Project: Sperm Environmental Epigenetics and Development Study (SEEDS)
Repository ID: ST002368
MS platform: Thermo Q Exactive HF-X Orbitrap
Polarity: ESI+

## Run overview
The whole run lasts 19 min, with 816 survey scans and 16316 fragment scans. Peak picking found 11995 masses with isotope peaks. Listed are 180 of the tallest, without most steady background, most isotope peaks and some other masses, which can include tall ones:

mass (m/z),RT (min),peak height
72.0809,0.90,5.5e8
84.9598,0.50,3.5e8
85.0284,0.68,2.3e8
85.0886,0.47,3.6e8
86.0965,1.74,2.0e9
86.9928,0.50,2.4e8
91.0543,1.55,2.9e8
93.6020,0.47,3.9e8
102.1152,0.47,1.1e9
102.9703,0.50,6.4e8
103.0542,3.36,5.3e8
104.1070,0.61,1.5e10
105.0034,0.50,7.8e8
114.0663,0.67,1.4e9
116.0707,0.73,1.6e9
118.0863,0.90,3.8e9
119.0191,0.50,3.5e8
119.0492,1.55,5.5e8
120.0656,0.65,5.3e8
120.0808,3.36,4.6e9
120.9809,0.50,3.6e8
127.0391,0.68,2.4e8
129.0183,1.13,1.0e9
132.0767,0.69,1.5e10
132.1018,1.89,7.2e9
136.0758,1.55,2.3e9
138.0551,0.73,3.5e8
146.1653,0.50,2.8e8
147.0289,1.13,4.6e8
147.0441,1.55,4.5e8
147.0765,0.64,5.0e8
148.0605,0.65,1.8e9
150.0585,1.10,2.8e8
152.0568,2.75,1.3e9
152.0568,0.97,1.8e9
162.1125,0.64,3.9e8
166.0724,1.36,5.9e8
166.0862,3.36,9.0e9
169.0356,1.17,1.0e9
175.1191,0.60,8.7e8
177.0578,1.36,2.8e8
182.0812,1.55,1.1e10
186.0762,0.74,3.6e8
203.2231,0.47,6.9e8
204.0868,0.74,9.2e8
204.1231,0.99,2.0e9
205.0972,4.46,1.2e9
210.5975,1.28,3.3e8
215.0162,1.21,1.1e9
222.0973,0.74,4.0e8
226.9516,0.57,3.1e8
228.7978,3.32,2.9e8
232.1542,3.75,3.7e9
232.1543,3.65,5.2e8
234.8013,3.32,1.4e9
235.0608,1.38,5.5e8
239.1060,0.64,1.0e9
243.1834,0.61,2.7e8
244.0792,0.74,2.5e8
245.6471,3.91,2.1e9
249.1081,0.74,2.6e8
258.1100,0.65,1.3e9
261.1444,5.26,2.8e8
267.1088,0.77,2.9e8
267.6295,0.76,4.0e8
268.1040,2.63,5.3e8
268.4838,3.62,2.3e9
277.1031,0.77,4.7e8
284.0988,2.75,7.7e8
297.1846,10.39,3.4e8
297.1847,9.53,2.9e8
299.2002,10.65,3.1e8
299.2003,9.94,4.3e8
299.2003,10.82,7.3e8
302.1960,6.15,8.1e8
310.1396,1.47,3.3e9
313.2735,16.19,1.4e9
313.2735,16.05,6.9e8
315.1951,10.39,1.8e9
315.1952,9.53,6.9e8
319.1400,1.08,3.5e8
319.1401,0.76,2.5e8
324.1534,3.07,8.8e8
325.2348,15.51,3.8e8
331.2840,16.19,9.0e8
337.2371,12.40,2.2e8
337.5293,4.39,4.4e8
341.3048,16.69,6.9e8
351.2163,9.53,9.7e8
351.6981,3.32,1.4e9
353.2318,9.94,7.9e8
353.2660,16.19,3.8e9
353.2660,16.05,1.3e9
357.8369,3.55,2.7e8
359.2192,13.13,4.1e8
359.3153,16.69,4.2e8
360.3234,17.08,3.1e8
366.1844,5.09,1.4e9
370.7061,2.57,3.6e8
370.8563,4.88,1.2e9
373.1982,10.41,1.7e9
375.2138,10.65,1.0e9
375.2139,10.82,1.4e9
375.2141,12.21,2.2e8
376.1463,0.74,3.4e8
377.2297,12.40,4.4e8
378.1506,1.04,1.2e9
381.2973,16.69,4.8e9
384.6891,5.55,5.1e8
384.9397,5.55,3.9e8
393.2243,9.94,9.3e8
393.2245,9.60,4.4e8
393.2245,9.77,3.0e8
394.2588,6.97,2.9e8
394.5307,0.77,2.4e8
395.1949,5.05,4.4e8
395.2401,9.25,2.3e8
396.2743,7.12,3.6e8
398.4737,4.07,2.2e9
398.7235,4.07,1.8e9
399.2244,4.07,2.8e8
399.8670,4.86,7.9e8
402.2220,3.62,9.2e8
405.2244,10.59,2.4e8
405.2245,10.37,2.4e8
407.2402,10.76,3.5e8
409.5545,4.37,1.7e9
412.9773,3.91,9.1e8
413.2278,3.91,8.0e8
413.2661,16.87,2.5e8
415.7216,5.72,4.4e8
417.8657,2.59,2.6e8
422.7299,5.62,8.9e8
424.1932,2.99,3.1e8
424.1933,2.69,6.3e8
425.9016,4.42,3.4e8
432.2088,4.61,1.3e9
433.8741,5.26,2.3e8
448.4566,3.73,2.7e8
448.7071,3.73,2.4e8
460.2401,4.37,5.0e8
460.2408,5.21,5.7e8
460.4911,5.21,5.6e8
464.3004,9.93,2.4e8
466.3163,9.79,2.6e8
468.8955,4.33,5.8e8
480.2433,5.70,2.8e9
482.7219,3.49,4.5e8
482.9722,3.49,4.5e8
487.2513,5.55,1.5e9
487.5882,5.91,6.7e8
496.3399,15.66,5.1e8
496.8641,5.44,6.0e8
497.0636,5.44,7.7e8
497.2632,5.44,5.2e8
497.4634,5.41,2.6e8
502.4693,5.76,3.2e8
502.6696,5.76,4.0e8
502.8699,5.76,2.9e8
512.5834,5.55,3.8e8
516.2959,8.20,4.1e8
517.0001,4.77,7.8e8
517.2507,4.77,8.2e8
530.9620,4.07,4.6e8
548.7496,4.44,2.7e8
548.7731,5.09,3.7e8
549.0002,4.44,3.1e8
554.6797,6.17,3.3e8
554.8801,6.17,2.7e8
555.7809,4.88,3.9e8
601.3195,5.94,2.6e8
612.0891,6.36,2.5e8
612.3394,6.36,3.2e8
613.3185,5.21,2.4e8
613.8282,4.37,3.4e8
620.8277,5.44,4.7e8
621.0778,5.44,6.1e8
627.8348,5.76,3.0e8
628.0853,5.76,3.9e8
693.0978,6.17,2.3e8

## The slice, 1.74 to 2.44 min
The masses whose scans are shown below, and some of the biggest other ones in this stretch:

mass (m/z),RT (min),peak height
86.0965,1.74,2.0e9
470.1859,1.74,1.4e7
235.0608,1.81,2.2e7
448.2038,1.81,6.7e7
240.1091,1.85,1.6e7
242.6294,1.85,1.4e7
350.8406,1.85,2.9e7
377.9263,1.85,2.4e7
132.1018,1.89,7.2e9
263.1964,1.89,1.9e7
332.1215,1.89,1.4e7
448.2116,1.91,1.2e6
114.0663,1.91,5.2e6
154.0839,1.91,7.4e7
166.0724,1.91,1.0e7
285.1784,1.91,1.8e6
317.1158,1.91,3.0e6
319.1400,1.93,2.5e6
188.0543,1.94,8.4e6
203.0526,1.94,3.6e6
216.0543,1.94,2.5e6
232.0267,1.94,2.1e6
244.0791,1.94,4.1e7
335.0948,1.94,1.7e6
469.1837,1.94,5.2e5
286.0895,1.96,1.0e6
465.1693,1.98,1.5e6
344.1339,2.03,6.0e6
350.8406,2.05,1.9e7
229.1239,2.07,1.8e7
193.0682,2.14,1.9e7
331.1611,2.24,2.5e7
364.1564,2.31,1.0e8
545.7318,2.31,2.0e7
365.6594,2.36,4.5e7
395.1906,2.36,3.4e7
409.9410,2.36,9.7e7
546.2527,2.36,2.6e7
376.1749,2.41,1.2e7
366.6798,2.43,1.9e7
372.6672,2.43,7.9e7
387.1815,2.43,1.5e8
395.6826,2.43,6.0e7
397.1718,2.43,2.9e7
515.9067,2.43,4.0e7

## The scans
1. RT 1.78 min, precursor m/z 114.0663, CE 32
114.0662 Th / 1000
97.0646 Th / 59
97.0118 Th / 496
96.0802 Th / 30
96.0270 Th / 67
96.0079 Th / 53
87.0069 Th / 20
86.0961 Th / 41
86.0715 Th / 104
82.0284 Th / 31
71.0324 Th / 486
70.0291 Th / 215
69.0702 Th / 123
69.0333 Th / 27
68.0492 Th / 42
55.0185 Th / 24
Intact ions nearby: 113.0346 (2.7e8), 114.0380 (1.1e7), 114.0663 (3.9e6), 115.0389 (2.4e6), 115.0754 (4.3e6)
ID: Ion formula C4H8N3O+; adduct and structure open. A better scan would help confirm this. The spectrum may be mixed.

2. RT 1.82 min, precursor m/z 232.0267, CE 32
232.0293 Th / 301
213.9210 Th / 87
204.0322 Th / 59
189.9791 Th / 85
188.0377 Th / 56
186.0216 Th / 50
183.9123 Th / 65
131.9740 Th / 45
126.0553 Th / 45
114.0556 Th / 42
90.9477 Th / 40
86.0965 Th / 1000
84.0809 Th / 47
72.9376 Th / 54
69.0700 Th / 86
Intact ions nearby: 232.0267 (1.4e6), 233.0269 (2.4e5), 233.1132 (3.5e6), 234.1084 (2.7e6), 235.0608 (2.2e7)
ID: Reads as inorganic or metal-containing ion. A better scan would help confirm this. (p = 0.78)

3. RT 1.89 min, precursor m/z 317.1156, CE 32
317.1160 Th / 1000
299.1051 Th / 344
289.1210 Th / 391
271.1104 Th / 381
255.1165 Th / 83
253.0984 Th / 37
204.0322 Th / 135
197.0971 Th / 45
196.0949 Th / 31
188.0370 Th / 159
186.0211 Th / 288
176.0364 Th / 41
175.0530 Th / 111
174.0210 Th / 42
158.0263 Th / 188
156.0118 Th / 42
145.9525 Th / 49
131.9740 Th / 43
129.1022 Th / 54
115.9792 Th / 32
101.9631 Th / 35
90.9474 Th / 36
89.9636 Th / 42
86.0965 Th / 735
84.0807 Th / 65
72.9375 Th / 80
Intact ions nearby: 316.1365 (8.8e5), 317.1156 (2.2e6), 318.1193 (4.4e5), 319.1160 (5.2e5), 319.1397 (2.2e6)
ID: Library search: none. No formula scored well. Losses from the precursor: H2O to 299.1051, CO to 289.1210, CH2O2 to 271.1104. Small ions: 129.1022 C6H13N2O+, 86.0965 C5H12N+, 84.0807 C5H10N+. Often a marker: 86.0965 (leucine or isoleucine immonium); isomers are possible.

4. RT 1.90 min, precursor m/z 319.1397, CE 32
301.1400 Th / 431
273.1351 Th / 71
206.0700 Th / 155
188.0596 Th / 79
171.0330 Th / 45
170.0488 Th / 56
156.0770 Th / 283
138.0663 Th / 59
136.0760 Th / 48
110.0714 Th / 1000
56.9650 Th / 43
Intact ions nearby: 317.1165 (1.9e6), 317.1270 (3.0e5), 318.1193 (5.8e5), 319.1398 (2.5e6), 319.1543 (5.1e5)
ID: [M+H]+ of C15H18N4O4; a weak lead is YH dipeptide, NC(Cc1ccc(O)cc1)C(=O)NC(Cc1cnc[nH]1)C(=O)O or something close to it. (p = 0.50). Likely class: Carboxylic acids and derivatives.
Candidates for C15H18N4O4 [M+H]+, with the chance of each:
  0.13 histidyltyrosine, NC(Cc1cnc[nH]1)C(=O)NC(Cc1ccc(O)cc1)C(=O)O
  0.13 YH dipeptide, NC(Cc1ccc(O)cc1)C(=O)NC(Cc1cnc[nH]1)C(=O)O
  0.74 none of these
Annotated peaks:
  110.0714 = C5H8N3+
  136.0760 = C8H10NO+
  138.0663 = C6H8N3O+
  156.0770 = C6H10N3O2+
  273.1351 = C14H17N4O2+ (loss of CH2O2)

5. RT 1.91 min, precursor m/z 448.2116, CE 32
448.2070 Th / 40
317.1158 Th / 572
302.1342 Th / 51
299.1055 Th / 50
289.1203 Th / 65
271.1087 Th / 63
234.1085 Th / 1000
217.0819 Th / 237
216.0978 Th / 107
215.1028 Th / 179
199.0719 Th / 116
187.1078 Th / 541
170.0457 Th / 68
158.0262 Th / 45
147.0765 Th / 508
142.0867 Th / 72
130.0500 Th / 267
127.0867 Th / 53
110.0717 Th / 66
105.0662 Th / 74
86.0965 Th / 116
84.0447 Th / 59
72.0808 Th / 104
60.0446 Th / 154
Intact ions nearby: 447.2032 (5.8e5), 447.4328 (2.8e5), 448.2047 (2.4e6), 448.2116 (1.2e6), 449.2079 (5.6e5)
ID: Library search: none. Candidate ion formulas, none certain: C19H34N3O7S+ 0.56. The first would be C19H33N3O7S as [M+H]+. Under C19H34N3O7S+: peaks explained: 317.1158 C13H21N2O5S+, 302.1342 C12H20N3O6+, 299.1055 C13H19N2O4S+, 234.1085 C8H16N3O5+, 217.0819 C8H13N2O5+, 216.0978 C8H14N3O4+, 215.1028 C9H15N2O4+, 199.0719 C8H11N2O4+, 187.1078 C8H15N2O3+, 170.0457 C7H8NO4+, 158.0262 C6H8NO2S+, 147.0765 C5H11N2O3+, 142.0867 C7H12NO2+, 130.0500 C5H8NO3+, 127.0867 C6H11N2O+, 110.0717 C5H8N3+, 105.0662 C3H9N2O2+, 86.0965 C5H12N+, 84.0447 C4H6NO+, 72.0808 C4H10N+, 60.0446 C2H6NO+. The spectrum may be mixed.

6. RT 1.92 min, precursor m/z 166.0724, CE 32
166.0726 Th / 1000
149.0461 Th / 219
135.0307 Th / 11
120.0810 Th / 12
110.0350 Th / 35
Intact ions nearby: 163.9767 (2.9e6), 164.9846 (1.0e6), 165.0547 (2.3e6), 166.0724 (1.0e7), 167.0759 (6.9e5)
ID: [M+H]+ of C6H7N5O; a weak lead is 1-Methylguanine, Cn1c(N)nc2nc[nH]c2c1=O or something close to it. (p = 0.62). Likely class: Imidazopyrimidines.
Candidates for C6H7N5O [M+H]+, with the chance of each:
  0.14 1-Methylguanine, Cn1c(N)nc2nc[nH]c2c1=O
  0.12 O6-MeG, COc1nc(N)nc2nc[nH]c12
  0.12 Cn1c(=O)[nH]c2[nH]cnc2c1=N
  0.62 none of these
Annotated peaks:
  110.0350 = C4H4N3O+ (loss of C2H4N2)
  135.0307 = C5H3N4O+ (loss of CH5N)
  149.0461 = C6H5N4O+ (loss of NH3)
  166.0726 = C6H8N5O+ (precursor)

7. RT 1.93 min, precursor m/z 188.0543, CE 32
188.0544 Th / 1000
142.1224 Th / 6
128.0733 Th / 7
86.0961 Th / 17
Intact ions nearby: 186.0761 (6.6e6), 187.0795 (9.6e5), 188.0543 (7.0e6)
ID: Comes out with scan 6, and the two masses fit one molecule, C6H7N5O, as [M+H]+ there and [M+Na]+ here. So this ion is probably C6H7N5NaO+.

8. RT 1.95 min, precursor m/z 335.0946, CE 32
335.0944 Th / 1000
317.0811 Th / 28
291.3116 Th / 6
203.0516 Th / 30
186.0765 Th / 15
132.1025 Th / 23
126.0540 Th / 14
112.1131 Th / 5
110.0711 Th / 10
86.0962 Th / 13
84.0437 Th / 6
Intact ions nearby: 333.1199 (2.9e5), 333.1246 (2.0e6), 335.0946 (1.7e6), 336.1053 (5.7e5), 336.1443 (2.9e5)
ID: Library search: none. No formula scored well. Losses from the precursor: C5H8O4 to 203.0516. Small ions: 132.1025 C6H14NO2+, 110.0711 C5H8N3+, 86.0962 C5H12N+. Often a marker: 110.0711 (histidine immonium), 86.0962 (leucine or isoleucine immonium); isomers are possible.

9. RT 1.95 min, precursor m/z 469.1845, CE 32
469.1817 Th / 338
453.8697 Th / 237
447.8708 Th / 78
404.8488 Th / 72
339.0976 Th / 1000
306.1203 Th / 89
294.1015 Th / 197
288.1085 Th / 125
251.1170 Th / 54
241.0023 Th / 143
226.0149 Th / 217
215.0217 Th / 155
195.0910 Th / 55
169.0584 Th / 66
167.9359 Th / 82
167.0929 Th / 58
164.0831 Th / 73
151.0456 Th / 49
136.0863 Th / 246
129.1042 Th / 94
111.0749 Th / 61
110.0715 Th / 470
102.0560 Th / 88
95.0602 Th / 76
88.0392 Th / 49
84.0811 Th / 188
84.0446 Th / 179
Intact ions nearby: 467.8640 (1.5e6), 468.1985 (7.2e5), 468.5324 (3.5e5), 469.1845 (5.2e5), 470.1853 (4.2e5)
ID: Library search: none. No formula scored well. Small ions: 167.0929 C7H11N4O+, 110.0715 C5H8N3+, 95.0602 C5H7N2+, 84.0811 C5H10N+, 84.0446 C4H6NO+. Often a marker: 110.0715 (histidine immonium), 84.0811 (lysine or pipecolate immonium), 84.0446 (glutamate or glutamine fragment); isomers are possible.

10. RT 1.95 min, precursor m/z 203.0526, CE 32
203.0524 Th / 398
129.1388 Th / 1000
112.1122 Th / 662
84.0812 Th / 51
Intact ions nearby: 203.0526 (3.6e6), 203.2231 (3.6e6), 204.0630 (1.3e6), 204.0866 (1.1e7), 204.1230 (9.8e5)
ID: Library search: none. No formula scored well. The spectrum may be mixed.

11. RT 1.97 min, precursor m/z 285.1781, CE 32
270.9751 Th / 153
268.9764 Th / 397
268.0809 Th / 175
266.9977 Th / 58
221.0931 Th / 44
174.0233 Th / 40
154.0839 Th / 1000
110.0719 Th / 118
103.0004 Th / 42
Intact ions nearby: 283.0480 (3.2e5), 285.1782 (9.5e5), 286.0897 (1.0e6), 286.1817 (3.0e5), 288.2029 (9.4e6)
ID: Tentative composition C12H26N2NaO4+. Another ion of the same compound would help confirm this. (p = 0.88).
Annotated peaks:
  154.0839 = C6H13NNaO2+

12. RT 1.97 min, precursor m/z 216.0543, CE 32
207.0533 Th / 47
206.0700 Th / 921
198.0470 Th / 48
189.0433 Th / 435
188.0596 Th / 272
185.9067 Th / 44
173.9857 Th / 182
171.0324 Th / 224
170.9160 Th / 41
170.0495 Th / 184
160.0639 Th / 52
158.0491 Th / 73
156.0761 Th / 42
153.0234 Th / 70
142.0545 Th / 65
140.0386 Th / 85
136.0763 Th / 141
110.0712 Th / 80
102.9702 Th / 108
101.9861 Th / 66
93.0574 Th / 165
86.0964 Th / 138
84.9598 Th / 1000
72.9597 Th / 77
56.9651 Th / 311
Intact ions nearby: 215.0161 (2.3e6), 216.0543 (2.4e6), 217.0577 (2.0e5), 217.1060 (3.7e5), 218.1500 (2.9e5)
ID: Probably not a sample metabolite as such: calcium adduct ion, CaC7H14NO4+. (p = 0.83)

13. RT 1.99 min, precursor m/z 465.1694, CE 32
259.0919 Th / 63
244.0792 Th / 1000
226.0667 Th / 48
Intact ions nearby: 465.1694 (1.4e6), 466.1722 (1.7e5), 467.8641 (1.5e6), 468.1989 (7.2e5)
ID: [2M+Na]+ of C8H15NO6; best candidate, uncertain: N-Acetyl-D-Mannosamine, CC(=O)NC(C=O)C(O)C(O)C(O)CO. (p = 0.64). Likely class: Organooxygen compounds. Another ion of the same compound would help confirm this.
Annotated peaks:
  244.0792 = C8H15NNaO6+
  259.0919 = C10H15N2O6+

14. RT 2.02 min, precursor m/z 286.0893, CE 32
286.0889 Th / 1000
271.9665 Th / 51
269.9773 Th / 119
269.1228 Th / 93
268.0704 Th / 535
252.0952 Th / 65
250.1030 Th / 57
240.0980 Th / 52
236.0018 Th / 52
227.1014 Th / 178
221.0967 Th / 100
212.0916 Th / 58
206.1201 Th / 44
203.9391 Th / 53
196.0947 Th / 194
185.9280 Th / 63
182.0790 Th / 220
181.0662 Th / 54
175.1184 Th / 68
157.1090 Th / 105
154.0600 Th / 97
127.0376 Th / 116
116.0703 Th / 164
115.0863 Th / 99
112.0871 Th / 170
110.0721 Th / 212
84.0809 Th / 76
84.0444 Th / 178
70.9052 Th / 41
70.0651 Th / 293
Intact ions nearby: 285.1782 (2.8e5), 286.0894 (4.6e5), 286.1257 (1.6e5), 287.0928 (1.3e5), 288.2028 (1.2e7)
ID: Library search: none. No formula scored well. Small ions: 116.0703 C5H10NO2+, 115.0863 C5H11N2O+, 112.0871 C5H10N3+, 84.0809 C5H10N+, 84.0444 C4H6NO+, 70.0651 C4H8N+. Often a marker: 84.0444 (glutamate or glutamine fragment), 70.0651 (proline immonium); isomers are possible.

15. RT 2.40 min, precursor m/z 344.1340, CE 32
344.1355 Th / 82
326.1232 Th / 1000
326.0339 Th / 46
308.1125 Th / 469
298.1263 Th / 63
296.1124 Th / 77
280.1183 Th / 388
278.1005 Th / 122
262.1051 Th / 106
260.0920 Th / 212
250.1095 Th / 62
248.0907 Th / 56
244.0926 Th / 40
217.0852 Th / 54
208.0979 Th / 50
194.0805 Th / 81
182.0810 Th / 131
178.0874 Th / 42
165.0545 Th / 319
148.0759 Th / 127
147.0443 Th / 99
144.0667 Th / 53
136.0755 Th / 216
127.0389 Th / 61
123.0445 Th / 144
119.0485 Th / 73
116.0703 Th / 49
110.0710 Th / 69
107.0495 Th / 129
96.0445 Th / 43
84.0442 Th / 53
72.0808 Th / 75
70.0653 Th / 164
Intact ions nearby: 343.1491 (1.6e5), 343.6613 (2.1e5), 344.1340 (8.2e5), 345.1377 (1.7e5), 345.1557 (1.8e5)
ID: C15H22NO8+; most likely C15H21NO8 as [M+H]+. No structure assigned. (p = 0.95).
Candidates for C15H21NO8 [M+H]+, with the chance of each:
  0.18 N-(1-deoxy-fructopyranos-1-yl)-tyrosine betaine, O=C(O)C(Cc1ccc(O)cc1)NCC1(O)OCC(O)C(O)C1O
  0.17 N-Fructosyl tyrosine, O=C(O)C(Cc1ccc(O)cc1)NCC1(O)OC(CO)C(O)C1O
  0.03 O=C(O)C(Cc1ccc(O)cc1)NCC(=O)C(O)C(O)C(O)CO
  0.62 none of these
Annotated peaks:
  70.0653 = C4H8N+
  72.0808 = C4H10N+
  84.0442 = C4H6NO+
  96.0445 = C5H6NO+
  107.0495 = C7H7O+
  116.0703 = C5H10NO2+
  119.0485 = C8H7O+
  123.0445 = C7H7O2+
  127.0389 = C6H7O3+
  136.0755 = C8H10NO+
  147.0443 = C9H7O2+
  148.0759 = C9H10NO+
  165.0545 = C9H9O3+
  178.0874 = C10H12NO2+
  182.0810 = C9H12NO3+
  194.0805 = C10H12NO3+
  208.0979 = C11H14NO3+
  217.0852 = C13H13O3+
  260.0920 = C14H14NO4+
  280.1183 = C14H18NO5+ (loss of CH2O2 + H2O)
  296.1124 = C14H18NO6+ (loss of CH4O2)
  308.1125 = C15H18NO6+ (loss of 2 H2O)
  326.1232 = C15H20NO7+ (loss of H2O)
  344.1355 = C15H22NO8+ (precursor)

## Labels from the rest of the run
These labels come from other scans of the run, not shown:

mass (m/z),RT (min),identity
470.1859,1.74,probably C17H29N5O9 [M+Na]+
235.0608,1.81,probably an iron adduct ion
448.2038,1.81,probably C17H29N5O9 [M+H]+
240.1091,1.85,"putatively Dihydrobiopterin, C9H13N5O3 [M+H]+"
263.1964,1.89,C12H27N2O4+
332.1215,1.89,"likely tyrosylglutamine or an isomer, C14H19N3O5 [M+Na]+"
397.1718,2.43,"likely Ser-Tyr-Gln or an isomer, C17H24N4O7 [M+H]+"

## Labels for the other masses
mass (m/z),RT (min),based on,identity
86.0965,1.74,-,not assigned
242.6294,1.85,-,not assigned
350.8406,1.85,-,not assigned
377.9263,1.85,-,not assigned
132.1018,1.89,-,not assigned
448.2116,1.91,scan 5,not assigned
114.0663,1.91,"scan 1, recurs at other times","probably C4H8N3O+ (the spectrum may be mixed) (perhaps background, or a peak's tail)"
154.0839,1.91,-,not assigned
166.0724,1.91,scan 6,"tentatively 1-Methylguanine or an isomer, C6H7N5O [M+H]+"
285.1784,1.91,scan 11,tentatively C12H26N2NaO4+
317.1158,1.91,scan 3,not assigned
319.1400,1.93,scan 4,"tentatively YH dipeptide or an isomer, C15H18N4O4 [M+H]+"
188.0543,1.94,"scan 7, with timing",probably [M+Na]+ of the molecule that gives 166.0724 (tentatively 1-Methylguanine or an isomer)
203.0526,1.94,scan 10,not assigned
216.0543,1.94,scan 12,probably a calcium adduct ion
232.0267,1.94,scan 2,probably an inorganic or metal-containing ion
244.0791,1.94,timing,probably [M+Na]+ of the molecule that gives 465.1693 (tentatively N-Acetyl-D-Mannosamine)
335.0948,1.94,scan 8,not assigned
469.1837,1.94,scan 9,not assigned
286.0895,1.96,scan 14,not assigned
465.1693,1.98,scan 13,"tentatively N-Acetyl-D-Mannosamine, C8H15NO6 [2M+Na]+"
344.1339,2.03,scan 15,probably C15H21NO8 [M+H]+
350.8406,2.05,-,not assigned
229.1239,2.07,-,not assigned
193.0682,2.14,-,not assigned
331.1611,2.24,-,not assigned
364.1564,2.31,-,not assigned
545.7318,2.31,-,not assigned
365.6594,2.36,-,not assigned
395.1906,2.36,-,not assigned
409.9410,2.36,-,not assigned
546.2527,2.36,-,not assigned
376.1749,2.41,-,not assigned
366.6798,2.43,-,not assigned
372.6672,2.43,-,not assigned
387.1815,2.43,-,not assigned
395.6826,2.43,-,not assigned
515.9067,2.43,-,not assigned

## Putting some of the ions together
- At 1.91 min, 2 masses probably come from one molecule, tentatively 1-Methylguanine or an isomer (C6H7N5O): 166.0724 [M+H]+ and 188.0543 [M+Na]+.
- At 1.98 min, 2 masses probably come from one molecule, tentatively N-Acetyl-D-Mannosamine (C8H15NO6): 465.1693 [2M+Na]+ and 244.0791 [M+Na]+.